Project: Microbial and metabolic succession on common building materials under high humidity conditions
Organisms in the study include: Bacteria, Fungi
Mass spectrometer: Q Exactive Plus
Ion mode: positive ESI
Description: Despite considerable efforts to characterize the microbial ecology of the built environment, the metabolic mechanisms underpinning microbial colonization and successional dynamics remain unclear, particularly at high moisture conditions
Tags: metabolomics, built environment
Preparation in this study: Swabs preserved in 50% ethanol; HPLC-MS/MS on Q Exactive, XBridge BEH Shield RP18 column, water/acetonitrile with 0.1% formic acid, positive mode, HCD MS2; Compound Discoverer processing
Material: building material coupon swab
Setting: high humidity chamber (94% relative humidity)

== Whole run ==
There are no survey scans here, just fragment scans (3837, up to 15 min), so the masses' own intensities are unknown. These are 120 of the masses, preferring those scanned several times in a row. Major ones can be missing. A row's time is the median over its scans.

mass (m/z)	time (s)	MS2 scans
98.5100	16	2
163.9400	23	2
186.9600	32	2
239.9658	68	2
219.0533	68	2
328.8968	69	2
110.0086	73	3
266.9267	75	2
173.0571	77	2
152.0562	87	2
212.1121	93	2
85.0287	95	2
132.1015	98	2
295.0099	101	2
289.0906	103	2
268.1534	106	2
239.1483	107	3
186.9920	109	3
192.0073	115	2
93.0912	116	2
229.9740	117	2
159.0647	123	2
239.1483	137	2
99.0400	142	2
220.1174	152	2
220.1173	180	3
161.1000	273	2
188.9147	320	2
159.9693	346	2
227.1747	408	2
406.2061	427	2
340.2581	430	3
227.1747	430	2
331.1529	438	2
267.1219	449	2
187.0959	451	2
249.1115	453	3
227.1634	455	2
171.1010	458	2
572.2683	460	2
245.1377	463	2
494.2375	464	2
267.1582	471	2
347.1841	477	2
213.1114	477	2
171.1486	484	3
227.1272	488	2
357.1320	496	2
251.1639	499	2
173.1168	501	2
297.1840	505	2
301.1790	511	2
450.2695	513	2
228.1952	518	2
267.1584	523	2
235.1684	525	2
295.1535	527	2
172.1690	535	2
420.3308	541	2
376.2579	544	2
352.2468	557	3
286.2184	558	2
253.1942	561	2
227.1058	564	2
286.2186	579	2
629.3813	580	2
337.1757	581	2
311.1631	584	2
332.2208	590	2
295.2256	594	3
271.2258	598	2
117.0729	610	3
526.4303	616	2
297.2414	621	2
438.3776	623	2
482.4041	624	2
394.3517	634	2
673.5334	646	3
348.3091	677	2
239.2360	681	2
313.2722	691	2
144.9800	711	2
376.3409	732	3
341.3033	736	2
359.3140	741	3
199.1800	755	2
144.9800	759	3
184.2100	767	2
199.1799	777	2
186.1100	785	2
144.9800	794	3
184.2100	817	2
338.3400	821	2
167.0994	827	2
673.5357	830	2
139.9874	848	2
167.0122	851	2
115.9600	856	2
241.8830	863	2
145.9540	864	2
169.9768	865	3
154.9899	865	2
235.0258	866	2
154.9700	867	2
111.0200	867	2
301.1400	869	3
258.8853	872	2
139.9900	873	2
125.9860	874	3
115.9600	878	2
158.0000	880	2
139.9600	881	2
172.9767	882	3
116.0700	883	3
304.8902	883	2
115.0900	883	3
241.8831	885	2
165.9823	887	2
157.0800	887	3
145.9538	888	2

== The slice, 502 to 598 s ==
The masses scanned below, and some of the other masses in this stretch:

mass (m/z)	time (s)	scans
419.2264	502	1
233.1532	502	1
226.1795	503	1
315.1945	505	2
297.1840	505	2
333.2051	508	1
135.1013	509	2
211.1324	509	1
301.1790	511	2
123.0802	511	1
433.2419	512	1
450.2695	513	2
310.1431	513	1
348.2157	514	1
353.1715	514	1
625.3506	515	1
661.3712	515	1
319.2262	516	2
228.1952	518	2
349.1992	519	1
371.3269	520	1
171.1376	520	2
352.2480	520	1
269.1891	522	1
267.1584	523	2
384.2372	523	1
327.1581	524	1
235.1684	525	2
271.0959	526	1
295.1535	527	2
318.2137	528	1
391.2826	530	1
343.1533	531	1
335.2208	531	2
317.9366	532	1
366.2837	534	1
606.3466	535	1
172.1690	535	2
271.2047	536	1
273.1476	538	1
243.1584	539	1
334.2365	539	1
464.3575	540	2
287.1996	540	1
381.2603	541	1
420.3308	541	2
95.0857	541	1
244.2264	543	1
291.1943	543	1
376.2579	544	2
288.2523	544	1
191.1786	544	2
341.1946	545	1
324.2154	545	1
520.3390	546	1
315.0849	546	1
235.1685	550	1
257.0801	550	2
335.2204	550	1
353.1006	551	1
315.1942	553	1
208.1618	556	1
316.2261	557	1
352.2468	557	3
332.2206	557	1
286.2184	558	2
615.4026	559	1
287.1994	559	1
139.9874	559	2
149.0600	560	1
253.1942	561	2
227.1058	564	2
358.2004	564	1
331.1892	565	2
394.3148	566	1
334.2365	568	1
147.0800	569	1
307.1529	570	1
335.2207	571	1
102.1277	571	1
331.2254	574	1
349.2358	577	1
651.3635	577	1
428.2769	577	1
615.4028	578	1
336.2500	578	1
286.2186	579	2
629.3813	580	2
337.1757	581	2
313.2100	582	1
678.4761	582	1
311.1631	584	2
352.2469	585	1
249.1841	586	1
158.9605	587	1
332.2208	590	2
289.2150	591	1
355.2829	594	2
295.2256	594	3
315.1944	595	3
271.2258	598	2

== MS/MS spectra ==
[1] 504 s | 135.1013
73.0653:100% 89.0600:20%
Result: Likely 2-(2-Ethoxyethoxy)ethanol, CCOCCOCCO (C6H14O3, [M+H]+). Likely class: Organooxygen compounds.
Candidates for C6H14O3 [M+H]+, with the chance of each: 2-(2-Ethoxyethoxy)ethanol, CCOCCOCCO (80%) | not listed (20%)
Fragment ions: 73.0653 C4H9O+ from *CCOCC | 89.0600 C4H9O2+ loss of C2H6O

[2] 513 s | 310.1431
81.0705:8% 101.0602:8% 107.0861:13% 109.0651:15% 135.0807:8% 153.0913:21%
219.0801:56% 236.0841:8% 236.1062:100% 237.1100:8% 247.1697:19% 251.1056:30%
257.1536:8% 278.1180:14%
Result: Ion C19H20NO3+, likely [M+H]+ of C19H19NO3; structure open.
Fragment ions: 81.0705 C6H9+ | 101.0602 C5H9O2+ | 107.0861 C8H11+ | 109.0651 C7H9O+ | 135.0807 C9H11O+ | 153.0913 C9H13O2+ | 219.0801 C16H11O+ loss of C3H9NO2 | 236.1062 C16H14NO+ loss of C3H6O2 | 251.1056 C17H15O2+ loss of C2H5NO | 278.1180 C18H16NO2+ loss of CH4O

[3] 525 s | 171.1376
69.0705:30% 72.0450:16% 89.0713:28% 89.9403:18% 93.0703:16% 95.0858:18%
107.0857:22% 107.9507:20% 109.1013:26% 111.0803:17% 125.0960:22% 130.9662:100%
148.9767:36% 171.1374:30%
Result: The ion is C10H19O2+.

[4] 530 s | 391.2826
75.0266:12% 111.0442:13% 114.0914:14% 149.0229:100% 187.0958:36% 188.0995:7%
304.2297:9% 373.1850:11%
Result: Ion C24H39O4+, likely [M+H]+ of C24H38O4; structure open. Likely class: Benzene and substituted derivatives.
Candidates for C24H38O4 [M+H]+, with the chance of each: Dioctyl Phthalate, CCCCCCCCOC(=O)c1ccccc1C(=O)OCCCCCCCC (6%) | 2-hexadecoxycarbonylbenzoic acid, CCCCCCCCCCCCCCCCOC(=O)c1ccccc1C(=O)O (5%) | Di-n-2-propylpentylphthalate, CCCC(CCC)COC(=O)c1ccccc1C(=O)OCC(CCC)CCC (4%) | not listed (85%)
Fragment ions: 111.0442 C6H7O2+ | 149.0229 C8H5O3+ | 187.0958 C9H15O4+

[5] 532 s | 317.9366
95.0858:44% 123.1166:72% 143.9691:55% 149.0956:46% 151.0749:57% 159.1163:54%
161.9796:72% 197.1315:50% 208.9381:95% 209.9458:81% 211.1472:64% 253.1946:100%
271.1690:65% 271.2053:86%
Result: Fragments with one fitting formula: 95.0858 C7H11+. No formula scored well. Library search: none.

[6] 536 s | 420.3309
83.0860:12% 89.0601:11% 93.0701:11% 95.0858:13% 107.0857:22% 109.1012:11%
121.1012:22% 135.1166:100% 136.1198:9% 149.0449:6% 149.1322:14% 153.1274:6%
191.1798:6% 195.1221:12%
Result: Ion C22H46NO6+, likely [M+NH4]+ of C22H42O6; structure open.
Fragment ions: 83.0860 C6H11+ | 93.0701 C7H9+ | 95.0858 C7H11+ | 107.0857 C8H11+ | 109.1012 C8H13+ | 121.1012 C9H13+ | 135.1166 C10H15+ | 149.0449 C5H9O5+ | 149.1322 C11H17+ | 153.1274 C10H17O+ | 191.1798 C14H23+ | 195.1221 C8H19O5+

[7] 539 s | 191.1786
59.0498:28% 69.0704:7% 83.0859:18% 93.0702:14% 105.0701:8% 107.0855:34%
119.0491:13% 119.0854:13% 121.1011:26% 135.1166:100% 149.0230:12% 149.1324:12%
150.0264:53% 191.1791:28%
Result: Best ion formula, uncertain: C14H23+. A better scan would help confirm this.
Fragment ions: 69.0704 C5H9+ | 83.0859 C6H11+ | 93.0702 C7H9+ loss of C7H14 | 105.0701 C8H9+ loss of C6H14 | 107.0855 C8H11+ loss of C6H12 | 119.0854 C9H11+ loss of C5H12 | 121.1011 C9H13+ loss of C5H10 | 135.1166 C10H15+ loss of C4H8 | 149.1324 C11H17+ loss of C3H6 | 191.1791 C14H23+ (precursor)

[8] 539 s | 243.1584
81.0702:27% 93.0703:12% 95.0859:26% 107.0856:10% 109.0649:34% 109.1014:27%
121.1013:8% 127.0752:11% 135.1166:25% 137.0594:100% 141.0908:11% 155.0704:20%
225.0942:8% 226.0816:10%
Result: Ion C13H23O4+, likely [M+H]+ of C13H22O4; structure open.
Fragment ions: 81.0702 C6H9+ | 93.0703 C7H9+ | 95.0859 C7H11+ | 107.0856 C8H11+ | 109.0649 C7H9O+ | 109.1014 C8H13+ | 121.1013 C9H13+ | 127.0752 C7H11O2+ | 135.1166 C10H15+ | 141.0908 C8H13O2+ | 155.0704 C8H11O3+ loss of C5H12O

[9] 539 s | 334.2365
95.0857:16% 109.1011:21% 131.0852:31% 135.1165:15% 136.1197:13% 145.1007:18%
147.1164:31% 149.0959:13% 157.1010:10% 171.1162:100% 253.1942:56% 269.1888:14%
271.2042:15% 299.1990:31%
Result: The ion is C20H32NO3+.
Fragment ions: 95.0857 C7H11+ | 109.1011 C8H13+ | 131.0852 C10H11+ | 135.1165 C10H15+ | 145.1007 C11H13+ | 147.1164 C11H15+ | 149.0959 C10H13O+ | 157.1010 C12H13+ | 171.1162 C13H15+ | 253.1942 C19H25+ | 269.1888 C19H25O+ | 271.2042 C19H27O+ loss of CH5NO2 | 299.1990 C20H27O2+ loss of H2O + NH3

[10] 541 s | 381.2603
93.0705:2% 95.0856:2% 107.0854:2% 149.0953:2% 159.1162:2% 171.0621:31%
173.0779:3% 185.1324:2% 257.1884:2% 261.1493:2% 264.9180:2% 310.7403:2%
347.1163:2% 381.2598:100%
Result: Fragments with one fitting formula: 159.1162 C12H15+, 107.0854 C8H11+, 95.0856 C7H11+, 93.0705 C7H9+. No formula scored well. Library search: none.

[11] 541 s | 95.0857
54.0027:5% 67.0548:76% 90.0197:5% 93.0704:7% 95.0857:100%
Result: Best ion formula, uncertain: C7H11+.
Fragment ions: 67.0548 C5H7+ loss of C2H4 | 95.0857 C7H11+ (precursor)

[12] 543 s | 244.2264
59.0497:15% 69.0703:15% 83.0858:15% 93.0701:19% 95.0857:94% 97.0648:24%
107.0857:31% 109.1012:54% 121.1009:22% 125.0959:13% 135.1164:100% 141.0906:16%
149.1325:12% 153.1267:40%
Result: Ion C14H30NO2+, likely [M+NH4]+ of C14H26O2; structure open.
Fragment ions: 59.0497 C3H7O+ | 69.0703 C5H9+ | 83.0858 C6H11+ | 93.0701 C7H9+ | 95.0857 C7H11+ | 97.0648 C6H9O+ | 107.0857 C8H11+ | 109.1012 C8H13+ | 121.1009 C9H13+ | 125.0959 C8H13O+ | 149.1325 C11H17+

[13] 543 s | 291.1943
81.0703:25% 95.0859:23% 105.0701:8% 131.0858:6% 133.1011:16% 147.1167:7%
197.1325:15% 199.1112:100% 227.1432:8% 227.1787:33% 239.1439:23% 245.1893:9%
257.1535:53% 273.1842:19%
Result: The ion is C18H27O3+.
Fragment ions: 81.0703 C6H9+ | 95.0859 C7H11+ | 105.0701 C8H9+ | 131.0858 C10H11+ | 133.1011 C10H13+ | 147.1167 C11H15+ | 197.1325 C15H17+ | 227.1432 C16H19O+ | 227.1787 C17H23+ loss of CH2O2 + H2O | 239.1439 C17H19O+ | 245.1893 C17H25O+ loss of CH2O2 | 257.1535 C17H21O2+ | 273.1842 C18H25O2+ loss of H2O

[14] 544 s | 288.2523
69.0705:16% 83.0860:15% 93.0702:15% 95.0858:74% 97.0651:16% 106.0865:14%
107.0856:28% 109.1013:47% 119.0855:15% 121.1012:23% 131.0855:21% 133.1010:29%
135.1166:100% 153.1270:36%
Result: Ion C16H34NO3+, likely [M+NH4]+ of C16H30O3; structure open.
Candidates for C16H30O3 [M+NH4]+, with the chance of each: 7-(2-hydroxyethoxy)-2,4,7,9-tetramethyldec-5-yn-4-ol, CC(C)CC(C)(O)C#CC(C)(CC(C)C)OCCO (17%) | not listed (83%)
Fragment ions: 69.0705 C5H9+ | 83.0860 C6H11+ | 93.0702 C7H9+ | 95.0858 C7H11+ | 97.0651 C6H9O+ | 107.0856 C8H11+ | 109.1013 C8H13+ | 119.0855 C9H11+ | 121.1012 C9H13+ | 131.0855 C10H11+ | 133.1010 C10H13+ | 135.1166 C10H15+ | 153.1270 C10H17O+

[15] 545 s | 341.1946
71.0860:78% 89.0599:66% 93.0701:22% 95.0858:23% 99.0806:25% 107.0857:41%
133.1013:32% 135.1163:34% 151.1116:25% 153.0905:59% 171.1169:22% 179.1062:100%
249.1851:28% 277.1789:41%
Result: Best ion formula, uncertain: C18H29O6+. A better scan would help confirm this.
Fragment ions: 71.0860 C5H11+ | 89.0599 C4H9O2+ | 93.0701 C7H9+ | 95.0858 C7H11+ | 99.0806 C6H11O+ | 107.0857 C8H11+ | 133.1013 C10H13+ | 135.1163 C10H15+ | 151.1116 C10H15O+ | 153.0905 C9H13O2+ | 171.1169 C13H15+ | 179.1062 C11H15O2+ | 249.1851 C16H25O2+ loss of C2H4O4 | 277.1789 C17H25O3+ loss of CH2O2 + H2O

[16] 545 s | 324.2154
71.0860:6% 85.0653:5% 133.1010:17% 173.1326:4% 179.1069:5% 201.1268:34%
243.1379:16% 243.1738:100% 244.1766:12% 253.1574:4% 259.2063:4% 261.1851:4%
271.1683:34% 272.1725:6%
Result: Ion C18H30NO4+, likely [M+NH4]+ of C18H26O4; structure open.
Fragment ions: 71.0860 C5H11+ | 85.0653 C5H9O+ | 133.1010 C10H13+ | 173.1326 C13H17+ | 179.1069 C11H15O2+ | 243.1379 C16H19O2+ | 243.1738 C17H23O+ | 253.1574 C18H21O+ | 261.1851 C17H25O2+ loss of CH5NO2 | 271.1683 C18H23O2+ loss of 2 H2O + NH3

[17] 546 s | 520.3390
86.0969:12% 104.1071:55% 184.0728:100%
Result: LPC 18:2, C26H50NO7P, [M+H]+; lysophosphatidylcholine by its class-specific fragments. Double-bond position and branching are not determined.
Fragment ions: 86.0969 C5H12N+ | 104.1071 C5H14NO+ | 184.0728 C5H15NO4P+

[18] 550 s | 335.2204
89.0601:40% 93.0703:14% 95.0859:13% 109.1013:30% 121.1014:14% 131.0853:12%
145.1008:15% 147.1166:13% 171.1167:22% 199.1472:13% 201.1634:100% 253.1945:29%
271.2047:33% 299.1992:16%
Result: Ion C20H31O4+, likely [M+H]+ of C20H30O4; structure open.
Candidates for C20H30O4 [M+H]+, with the chance of each: CC(C)C1(O)C=C2C(=O)CC3C(C)(C(=O)O)CCCC3(C)C2CC1 (8%) | CC1(C(=O)O)CCCC2(C)C3CC4OC(C)(C)C4(O)C=C3CCC12 (4%) | not listed (88%)
Fragment ions: 93.0703 C7H9+ | 95.0859 C7H11+ | 109.1013 C8H13+ | 121.1014 C9H13+ | 131.0853 C10H11+ | 145.1008 C11H13+ | 147.1166 C11H15+ | 171.1167 C13H15+ | 199.1472 C15H19+ | 201.1634 C15H21+ | 253.1945 C19H25+ | 271.2047 C19H27O+ loss of CH2O2 + H2O | 299.1992 C20H27O2+ loss of 2 H2O

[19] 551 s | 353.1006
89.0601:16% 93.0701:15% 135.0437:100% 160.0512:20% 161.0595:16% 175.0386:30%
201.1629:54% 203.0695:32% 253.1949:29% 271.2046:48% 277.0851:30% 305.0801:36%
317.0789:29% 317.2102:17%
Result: [M+H]+ of C20H16O6; probably Savinin, O=C1OCC(Cc2ccc3c(c2)OCO3)C1=Cc1ccc2c(c1)OCO2 or a near isomer.
Candidates for C20H16O6 [M+H]+, with the chance of each: Savinin, O=C1OCC(Cc2ccc3c(c2)OCO3)C1=Cc1ccc2c(c1)OCO2 (15%) | O=C1OCC(Cc2ccc3c(c2)OCO3)C1=Cc1cccc2c1OCO2 (6%) | not listed (79%)
Fragment ions: 89.0601 C4H9O2+ | 93.0701 C7H9+ | 135.0437 C8H7O2+ | 160.0512 C10H8O2+• | 161.0595 C10H9O2+ | 175.0386 C10H7O3+ | 203.0695 C12H11O3+ | 277.0851 C18H13O3+ loss of C2H4O3 | 305.0801 C19H13O4+ loss of CH4O2 | 317.0789 C20H13O4+ loss of 2 H2O

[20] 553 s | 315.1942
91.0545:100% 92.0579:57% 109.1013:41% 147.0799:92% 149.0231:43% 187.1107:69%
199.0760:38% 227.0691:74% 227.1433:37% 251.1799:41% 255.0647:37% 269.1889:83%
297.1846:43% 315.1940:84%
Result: [M+H]+ of C20H26O3; probably CC(C)c1ccc2c(c1)C(=O)CC1C(C)(C(=O)O)CCCC21C or a near isomer.
Candidates, with the chance of each: CC(C)c1ccc2c(c1)C(=O)CC1C(C)(C(=O)O)CCCC21C as [M+H]+ (43%) | CC(C)(O)c1ccc2c(c1)C(O)CC1C(C)(C(=O)O)CCCC21C as [M+H-H2O]+ (4%) | CC(C)c1ccc2c(c1)C(OO)CC1C(C)(C(=O)O)CCCC21C as [M+H-H2O]+ (4%) | not listed (49%)
Fragment ions: 91.0545 C7H7+ | 109.1013 C8H13+ | 147.0799 C10H11O+ | 149.0231 C8H5O3+ | 187.1107 C13H15O+ | 199.0760 C13H11O2+ | 227.1433 C16H19O+ loss of C4H8O2 | 251.1799 C19H23+ loss of CH2O2 + H2O | 269.1889 C19H25O+ loss of CH2O2 | 297.1846 C20H25O2+ loss of H2O | 315.1940 C20H27O3+ (precursor)

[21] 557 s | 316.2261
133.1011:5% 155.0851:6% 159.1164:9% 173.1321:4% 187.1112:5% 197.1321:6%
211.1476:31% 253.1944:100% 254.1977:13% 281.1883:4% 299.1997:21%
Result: The ion is C20H30NO2+.
Fragment ions: 133.1011 C10H13+ | 155.0851 C12H11+ | 159.1164 C12H15+ | 173.1321 C13H17+ | 187.1112 C13H15O+ | 197.1321 C15H17+ | 211.1476 C16H19+ | 253.1944 C19H25+ loss of CH5NO2 | 281.1883 C20H25O+ loss of H2O + NH3 | 299.1997 C20H27O2+ loss of NH3

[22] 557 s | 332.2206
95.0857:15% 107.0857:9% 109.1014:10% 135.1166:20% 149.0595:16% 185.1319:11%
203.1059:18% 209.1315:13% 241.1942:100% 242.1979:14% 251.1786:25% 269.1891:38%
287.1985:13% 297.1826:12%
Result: Comes out with scan 20, and together they fit one molecule, C20H26O3, as [M+H]+ there and [M+NH4]+ here. That would make the ion C20H30NO3+.
Candidates for C20H26O3 [M+NH4]+, with the chance of each: CC(C)c1ccc2c(c1)C(=O)C(O)C1C(C)(C=O)CCCC21C (8%) | CC(C)c1ccc2c(c1)C(=O)CC1C(C)(OC=O)CCCC21C (6%) | CC(C)c1ccc2c(c1)C(=O)CC1C(C)(C(=O)O)CCCC21C (5%) | not listed (81%)
Fragment ions: 95.0857 C7H11+ | 107.0857 C8H11+ | 109.1014 C8H13+ | 135.1166 C10H15+ | 149.0595 C9H9O2+ | 185.1319 C14H17+ | 203.1059 C13H15O2+ | 241.1942 C18H25+ loss of C2H5NO3 | 251.1786 C19H23+ | 269.1891 C19H25O+ loss of CH5NO2 | 287.1985 C19H27O2+ loss of CH3NO

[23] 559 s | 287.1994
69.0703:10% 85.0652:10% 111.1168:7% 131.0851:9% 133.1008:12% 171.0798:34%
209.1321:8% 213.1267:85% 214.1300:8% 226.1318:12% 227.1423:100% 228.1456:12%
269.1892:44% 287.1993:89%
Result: The ion is C19H27O2+.
Fragment ions: 69.0703 C5H9+ | 85.0652 C5H9O+ | 111.1168 C8H15+ | 131.0851 C10H11+ | 133.1008 C10H13+ | 171.0798 C12H11O+ | 209.1321 C16H17+ | 213.1267 C15H17O+ loss of C4H10O | 227.1423 C16H19O+ loss of C3H8O | 269.1892 C19H25O+ loss of H2O | 287.1993 C19H27O2+ (precursor)

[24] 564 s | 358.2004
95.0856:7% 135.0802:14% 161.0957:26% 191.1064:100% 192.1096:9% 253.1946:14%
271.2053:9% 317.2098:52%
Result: [M+NH4]+ of C21H24O4; best candidate, uncertain: Bisphenol A diglycidyl ether, CC(C)(c1ccc(OCC2CO2)cc1)c1ccc(OCC2CO2)cc1. Likely class: Benzene and substituted derivatives.
Candidates for C21H24O4 [M+NH4]+, with the chance of each: Bisphenol A diglycidyl ether, CC(C)(c1ccc(OCC2CO2)cc1)c1ccc(OCC2CO2)cc1 (53%) | CC(C)(c1ccc(OCC2CO2)cc1)c1ccc(OC2COC2)cc1 (4%) | not listed (43%)
Fragment ions: 95.0856 C7H11+ | 135.0802 C9H11O+ | 161.0957 C11H13O+ | 191.1064 C12H15O2+ | 253.1946 C19H25+ | 271.2053 C19H27O+ loss of C2HNO3

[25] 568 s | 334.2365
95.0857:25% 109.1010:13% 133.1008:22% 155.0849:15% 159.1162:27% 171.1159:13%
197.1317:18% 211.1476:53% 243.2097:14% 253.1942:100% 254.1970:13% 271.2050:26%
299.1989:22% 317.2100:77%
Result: Ion C20H32NO3+, likely [M+NH4]+ of C20H28O3; structure open.
Candidates for C20H28O3 [M+NH4]+, with the chance of each: CC(C)(O)c1ccc2c(c1)CCC1C(C)(C(=O)O)CCCC21C (8%) | CC(C)c1ccc2c(c1)C(O)CC1C(C)(C(=O)O)CCCC21C (7%) | Majusanic acid E, CC(CO)c1ccc2c(c1)CCC1C(C)(C(=O)O)CCCC21C (3%) | not listed (82%)
Fragment ions: 95.0857 C7H11+ | 109.1010 C8H13+ | 133.1008 C10H13+ | 155.0849 C12H11+ | 159.1162 C12H15+ | 171.1159 C13H15+ | 243.2097 C18H27+ loss of C2H5NO3 | 253.1942 C19H25+ | 271.2050 C19H27O+ loss of CH5NO2 | 299.1989 C20H27O2+ loss of H2O + NH3 | 317.2100 C20H29O3+ loss of NH3

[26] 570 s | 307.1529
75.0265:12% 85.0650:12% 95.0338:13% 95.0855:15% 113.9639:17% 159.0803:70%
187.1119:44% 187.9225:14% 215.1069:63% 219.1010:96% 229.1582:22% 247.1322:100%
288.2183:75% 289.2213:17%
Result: Ion C17H23O5+, likely [M+H]+ of C17H22O5; structure open.
Candidates for C17H22O5 [M+H]+, with the chance of each: CCCCCC1OC(=O)c2ccc(OC)cc2C1OC(C)=O (13%) | COC(=O)C=CC(c1cc(C)ccc1OC)C(C)OC(C)=O (7%) | COC(=O)C=CC(c1ccc(OC)c(C)c1)C(C)OC(C)=O (4%) | not listed (76%)
Fragment ions: 85.0650 C5H9O+ | 95.0338 C2H7O4+ | 95.0855 C7H11+ | 159.0803 C11H11O+ | 187.1119 C13H15O+ | 215.1069 C14H15O2+ loss of C3H8O3 | 219.1010 C13H15O3+ loss of C4H8O2 | 229.1582 C16H21O+ loss of CH2O4 | 247.1322 C15H19O3+ loss of C2H4O2

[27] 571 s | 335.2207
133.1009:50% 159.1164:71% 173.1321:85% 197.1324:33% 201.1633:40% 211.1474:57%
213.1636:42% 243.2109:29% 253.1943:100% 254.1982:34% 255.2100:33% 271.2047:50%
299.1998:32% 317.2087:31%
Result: The ion is C20H31O4+.
Fragment ions: 133.1009 C10H13+ | 159.1164 C12H15+ | 173.1321 C13H17+ | 201.1633 C15H21+ | 213.1636 C16H21+ | 243.2109 C18H27+ loss of C2H4O4 | 253.1943 C19H25+ | 255.2100 C19H27+ loss of CH4O4 | 271.2047 C19H27O+ loss of CH2O2 + H2O | 299.1998 C20H27O2+ loss of 2 H2O

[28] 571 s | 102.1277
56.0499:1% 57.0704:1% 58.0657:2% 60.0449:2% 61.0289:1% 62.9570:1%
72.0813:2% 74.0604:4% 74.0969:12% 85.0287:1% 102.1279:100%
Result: Ion C6H16N+, likely [M+H]+ of C6H15N; structure open. Likely class: Organonitrogen compounds.
Candidates for C6H15N [M+H]+, with the chance of each: Triethylamine, CCN(CC)CC (44%) | not listed (56%)
Fragment ions: 57.0704 C4H9+ loss of C2H7N | 58.0657 C3H8N+ loss of C3H8 | 72.0813 C4H10N+ loss of C2H6 | 74.0969 C4H12N+ loss of C2H4 | 102.1279 C6H16N+ (precursor)

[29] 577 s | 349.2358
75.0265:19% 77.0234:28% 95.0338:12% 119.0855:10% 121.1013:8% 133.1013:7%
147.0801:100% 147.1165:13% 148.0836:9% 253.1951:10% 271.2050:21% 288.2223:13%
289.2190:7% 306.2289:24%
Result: Fragments with one fitting formula: 147.1165 C11H15+, 133.1013 C10H13+, 121.1013 C9H13+, 119.0855 C9H11+, 77.0234 C2H5O3+. Ranked ion formulas (unconfirmed): C21H33O4+, score 0.25. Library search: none.

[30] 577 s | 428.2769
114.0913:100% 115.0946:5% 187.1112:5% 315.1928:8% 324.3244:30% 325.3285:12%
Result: The ion is C19H43NO7P+. Likely class: Glycerophospholipids. A better scan would help confirm this.
Fragment ions: 187.1112 C13H15O+ | 315.1928 C13H32O6P+

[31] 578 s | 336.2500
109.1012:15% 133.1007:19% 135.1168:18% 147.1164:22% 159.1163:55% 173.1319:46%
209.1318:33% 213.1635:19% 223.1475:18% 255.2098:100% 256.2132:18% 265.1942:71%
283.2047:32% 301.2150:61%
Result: Best ion formula, uncertain: C20H34NO3+. This ion alone may not settle the call.
Fragment ions: 109.1012 C8H13+ | 133.1007 C10H13+ | 135.1168 C10H15+ | 147.1164 C11H15+ | 159.1163 C12H15+ | 173.1319 C13H17+ | 223.1475 C17H19+ | 255.2098 C19H27+ | 265.1942 C20H25+ | 283.2047 C20H27O+ loss of 2 H2O + NH3 | 301.2150 C20H29O2+ loss of H2O + NH3

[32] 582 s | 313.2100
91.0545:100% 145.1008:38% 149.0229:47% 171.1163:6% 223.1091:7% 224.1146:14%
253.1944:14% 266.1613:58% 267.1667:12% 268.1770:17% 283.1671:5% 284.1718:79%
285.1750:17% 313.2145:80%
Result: Fragments with one fitting formula: 91.0545 C7H7+. Often a marker: 91.0545 (benzyl or tropylium); isomers are possible. Ranked ion formulas (unconfirmed): C16H29N2O4+, score 0.14. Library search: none.

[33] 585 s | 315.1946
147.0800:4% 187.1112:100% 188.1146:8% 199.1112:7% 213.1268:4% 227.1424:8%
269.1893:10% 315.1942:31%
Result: Neutral formula C20H26O3 ([M+H]+); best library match 1,4a-dimethyl-9-oxo-7-propan-2-yl-3,4,10,10a-tetrahydro-2H-phenanthrene-1-carboxylic acid, SMILES CC(C)c1ccc2c(c1)C(=O)CC1C(C)(C(=O)O)CCCC21C. Belongs to Lipids and lipid-like molecules / Prenol lipids.
Fragment ions: 147.0800 C10H11O+ | 187.1112 C13H15O+ | 199.1112 C14H15O+ | 213.1268 C15H17O+ | 227.1424 C16H19O+ loss of C4H8O2 | 269.1893 C19H25O+ loss of CH2O2 | 315.1942 C20H27O3+ (precursor)

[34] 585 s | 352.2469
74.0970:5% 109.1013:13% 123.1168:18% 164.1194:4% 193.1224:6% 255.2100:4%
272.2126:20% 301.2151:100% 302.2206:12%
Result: Best ion formula, uncertain: C20H34NO4+.

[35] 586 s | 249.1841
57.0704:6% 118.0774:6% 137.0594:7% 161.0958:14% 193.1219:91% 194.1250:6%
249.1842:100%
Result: Likely 3',5'-Bis(tert-butyl)-4'-hydroxyacetophenone, CC(=O)c1cc(C(C)(C)C)c(O)c(C(C)(C)C)c1 (C16H24O2, [M+H]+).
Candidates for C16H24O2 [M+H]+, with the chance of each: 3',5'-Bis(tert-butyl)-4'-hydroxyacetophenone, CC(=O)c1cc(C(C)(C)C)c(O)c(C(C)(C)C)c1 (83%) | 1-(3,5-dibutyl-4-hydroxyphenyl)ethanone, CCCCc1cc(C(C)=O)cc(CCCC)c1O (4%) | not listed (13%)
Fragment ions: 57.0704 C4H9+ from *C(C)(C)C | 137.0594 C8H9O2+ | 161.0958 C11H13O+ loss of C5H12O | 193.1219 C12H17O2+ from *c1cc(C(C)=O)cc(C(C)(C)C)c1O | 249.1842 C16H25O2+ (precursor)

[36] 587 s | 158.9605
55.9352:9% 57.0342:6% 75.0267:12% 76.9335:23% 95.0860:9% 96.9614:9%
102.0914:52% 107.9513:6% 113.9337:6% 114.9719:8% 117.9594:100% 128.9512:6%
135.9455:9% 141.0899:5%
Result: Reads as inorganic or metal-containing ion.

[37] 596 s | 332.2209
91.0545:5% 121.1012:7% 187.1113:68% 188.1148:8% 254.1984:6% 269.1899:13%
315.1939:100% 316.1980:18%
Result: Comes out with scan 33, and together they fit one molecule, C20H26O3, as [M+H]+ there and [M+NH4]+ here. From this scan alone: [M+NH4]+ of C20H26O3; best candidate, uncertain: CC(C)c1ccc2c(c1)C(=O)CC1C(C)(C(=O)O)CCCC21C.
Candidates for C20H26O3 [M+NH4]+, with the chance of each: CC(C)c1ccc2c(c1)C(=O)CC1C(C)(C(=O)O)CCCC21C (57%) | CC(C)c1ccc2c(c1)C(=O)CC1C(C)(OC=O)CCCC21C (8%) | CC(C)c1cc2c(cc1O)C1(C)CCCC3(C)C(=O)OC(C2)C31 (6%) | CC(C)c1ccc2c(c1)CC(=O)C1C(C)(C(=O)O)CCCC21C (5%) | CC(C)c1ccc2c(c1)C(=O)CC1(C)C(C(=O)O)CCCC21C (5%) | not listed (19%)
Fragment ions: 91.0545 C7H7+ | 121.1012 C9H13+ | 187.1113 C13H15O+ | 269.1899 C19H25O+ loss of CH5NO2 | 315.1939 C20H27O3+ loss of NH3

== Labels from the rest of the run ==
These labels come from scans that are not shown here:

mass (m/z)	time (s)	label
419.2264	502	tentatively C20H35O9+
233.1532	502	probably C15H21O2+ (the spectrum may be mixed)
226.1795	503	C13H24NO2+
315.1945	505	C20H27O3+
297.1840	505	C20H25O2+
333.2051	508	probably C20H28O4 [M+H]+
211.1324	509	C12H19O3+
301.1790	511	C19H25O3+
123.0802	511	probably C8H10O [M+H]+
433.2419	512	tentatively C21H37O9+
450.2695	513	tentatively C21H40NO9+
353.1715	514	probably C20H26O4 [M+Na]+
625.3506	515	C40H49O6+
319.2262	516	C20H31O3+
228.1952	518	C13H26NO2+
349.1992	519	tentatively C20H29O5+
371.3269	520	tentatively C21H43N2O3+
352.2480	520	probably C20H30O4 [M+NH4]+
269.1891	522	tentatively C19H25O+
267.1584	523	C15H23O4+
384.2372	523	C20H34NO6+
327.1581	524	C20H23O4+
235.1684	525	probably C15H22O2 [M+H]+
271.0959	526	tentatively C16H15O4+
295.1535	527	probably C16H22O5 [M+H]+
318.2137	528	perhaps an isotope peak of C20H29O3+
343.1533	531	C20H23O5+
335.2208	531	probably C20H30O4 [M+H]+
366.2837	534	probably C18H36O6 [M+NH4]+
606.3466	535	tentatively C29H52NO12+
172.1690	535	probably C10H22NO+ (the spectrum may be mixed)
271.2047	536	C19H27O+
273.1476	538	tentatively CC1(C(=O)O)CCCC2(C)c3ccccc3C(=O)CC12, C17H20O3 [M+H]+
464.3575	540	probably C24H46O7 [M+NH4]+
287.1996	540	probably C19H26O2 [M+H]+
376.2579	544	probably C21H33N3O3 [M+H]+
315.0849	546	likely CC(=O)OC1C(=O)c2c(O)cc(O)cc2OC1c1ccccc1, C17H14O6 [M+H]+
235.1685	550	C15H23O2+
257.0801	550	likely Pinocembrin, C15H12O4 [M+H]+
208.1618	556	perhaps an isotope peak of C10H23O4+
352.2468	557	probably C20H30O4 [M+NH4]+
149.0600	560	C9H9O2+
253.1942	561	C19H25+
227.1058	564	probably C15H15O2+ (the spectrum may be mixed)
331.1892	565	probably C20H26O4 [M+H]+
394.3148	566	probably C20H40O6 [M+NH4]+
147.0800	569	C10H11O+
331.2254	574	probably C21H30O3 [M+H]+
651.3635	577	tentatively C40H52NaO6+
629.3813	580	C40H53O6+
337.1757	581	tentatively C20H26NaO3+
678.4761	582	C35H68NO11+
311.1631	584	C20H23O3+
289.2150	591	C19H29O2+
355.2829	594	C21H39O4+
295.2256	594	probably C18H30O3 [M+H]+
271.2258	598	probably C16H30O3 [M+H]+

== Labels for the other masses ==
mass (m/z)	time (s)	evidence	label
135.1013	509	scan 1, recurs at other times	likely 2-(2-Ethoxyethoxy)ethanol, C6H14O3 [M+H]+, usually a lab contaminant (perhaps background, or a peak's tail)
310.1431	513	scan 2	probably C19H19NO3 [M+H]+
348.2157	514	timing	probably [M+NH4]+ of the molecule that gives 353.1715 (C20H26O4)
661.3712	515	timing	probably [2M+H]+ of the molecule that gives 353.1715 (C20H26O4)
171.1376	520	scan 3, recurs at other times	probably C10H19O2+ (perhaps background, or a peak's tail)
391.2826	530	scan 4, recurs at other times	probably C24H38O4 [M+H]+ (perhaps background, or a peak's tail)
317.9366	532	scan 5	unassigned
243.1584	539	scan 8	probably C13H22O4 [M+H]+
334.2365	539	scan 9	C20H32NO3+
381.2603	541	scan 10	unassigned
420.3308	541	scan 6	probably C22H42O6 [M+NH4]+
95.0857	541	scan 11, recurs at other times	tentatively C7H11+ (perhaps background, or a peak's tail)
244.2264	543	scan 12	probably C14H26O2 [M+NH4]+
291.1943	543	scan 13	C18H27O3+
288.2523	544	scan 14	probably C16H30O3 [M+NH4]+
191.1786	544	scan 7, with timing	probably [M+H-2H2O]+ of the molecule that gives 244.2264 (C14H26O2)
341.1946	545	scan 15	tentatively C18H29O6+
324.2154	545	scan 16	probably C18H26O4 [M+NH4]+
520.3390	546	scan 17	LPC 18:2, C26H50NO7P [M+H]+
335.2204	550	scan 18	probably C20H30O4 [M+H]+
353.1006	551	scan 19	likely Savinin or an isomer, C20H16O6 [M+H]+
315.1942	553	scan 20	likely CC(C)c1ccc2c(c1)C(=O)CC1C(C)(C(=O)O)CCCC21C or an isomer, C20H26O3 [M+H]+
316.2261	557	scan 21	C20H30NO2+
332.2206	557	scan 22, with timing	probably [M+NH4]+ of the molecule that gives 315.1942 (likely CC(C)c1ccc2c(c1)C(=O)CC1C(C)(C(=O)O)CCCC21C or an isomer)
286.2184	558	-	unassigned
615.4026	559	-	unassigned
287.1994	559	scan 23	C19H27O2+
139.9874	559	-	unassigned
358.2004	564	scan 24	tentatively Bisphenol A diglycidyl ether, C21H24O4 [M+NH4]+, usually a lab contaminant
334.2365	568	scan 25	probably C20H28O3 [M+NH4]+
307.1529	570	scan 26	probably C17H22O5 [M+H]+
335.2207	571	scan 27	C20H31O4+
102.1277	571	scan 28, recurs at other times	probably C6H15N [M+H]+ (perhaps background, or a peak's tail)
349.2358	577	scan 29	unassigned
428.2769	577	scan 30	probably C19H43NO7P+
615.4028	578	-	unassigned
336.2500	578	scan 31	tentatively C20H34NO3+
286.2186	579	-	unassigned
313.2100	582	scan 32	unassigned
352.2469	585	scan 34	tentatively C20H34NO4+
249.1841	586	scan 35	likely 3',5'-Bis(tert-butyl)-4'-hydroxyacetophenone, C16H24O2 [M+H]+, usually a lab contaminant
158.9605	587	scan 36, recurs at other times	probably an inorganic or metal-containing ion (perhaps background, or a peak's tail)
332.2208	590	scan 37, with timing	tentatively CC(C)c1ccc2c(c1)C(=O)CC1C(C)(C(=O)O)CCCC21C, C20H26O3 [M+NH4]+, though it may just be [M+NH4]+ of the molecule that gives 315.1944 (C20H26O3)
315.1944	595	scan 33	putatively 1,4a-dimethyl-9-oxo-7-propan-2-yl-3,4,10,10a-tetrahydro-2H-phenanthrene-1-carboxylic acid, C20H26O3 [M+H]+

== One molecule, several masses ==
- At 514 s, 3 masses probably come from one molecule, C20H26O4: 353.1715 [M+Na]+, 348.2157 [M+NH4]+ and 661.3712 [2M+H]+.
- At 543 s, 2 masses probably come from one molecule, C14H26O2: 244.2264 [M+NH4]+ and 191.1786 [M+H-2H2O]+.
- At 553 s, 2 masses probably come from one molecule, likely CC(C)c1ccc2c(c1)C(=O)CC1C(C)(C(=O)O)CCCC21C or an isomer (C20H26O3): 315.1942 [M+H]+ and 332.2206 [M+NH4]+.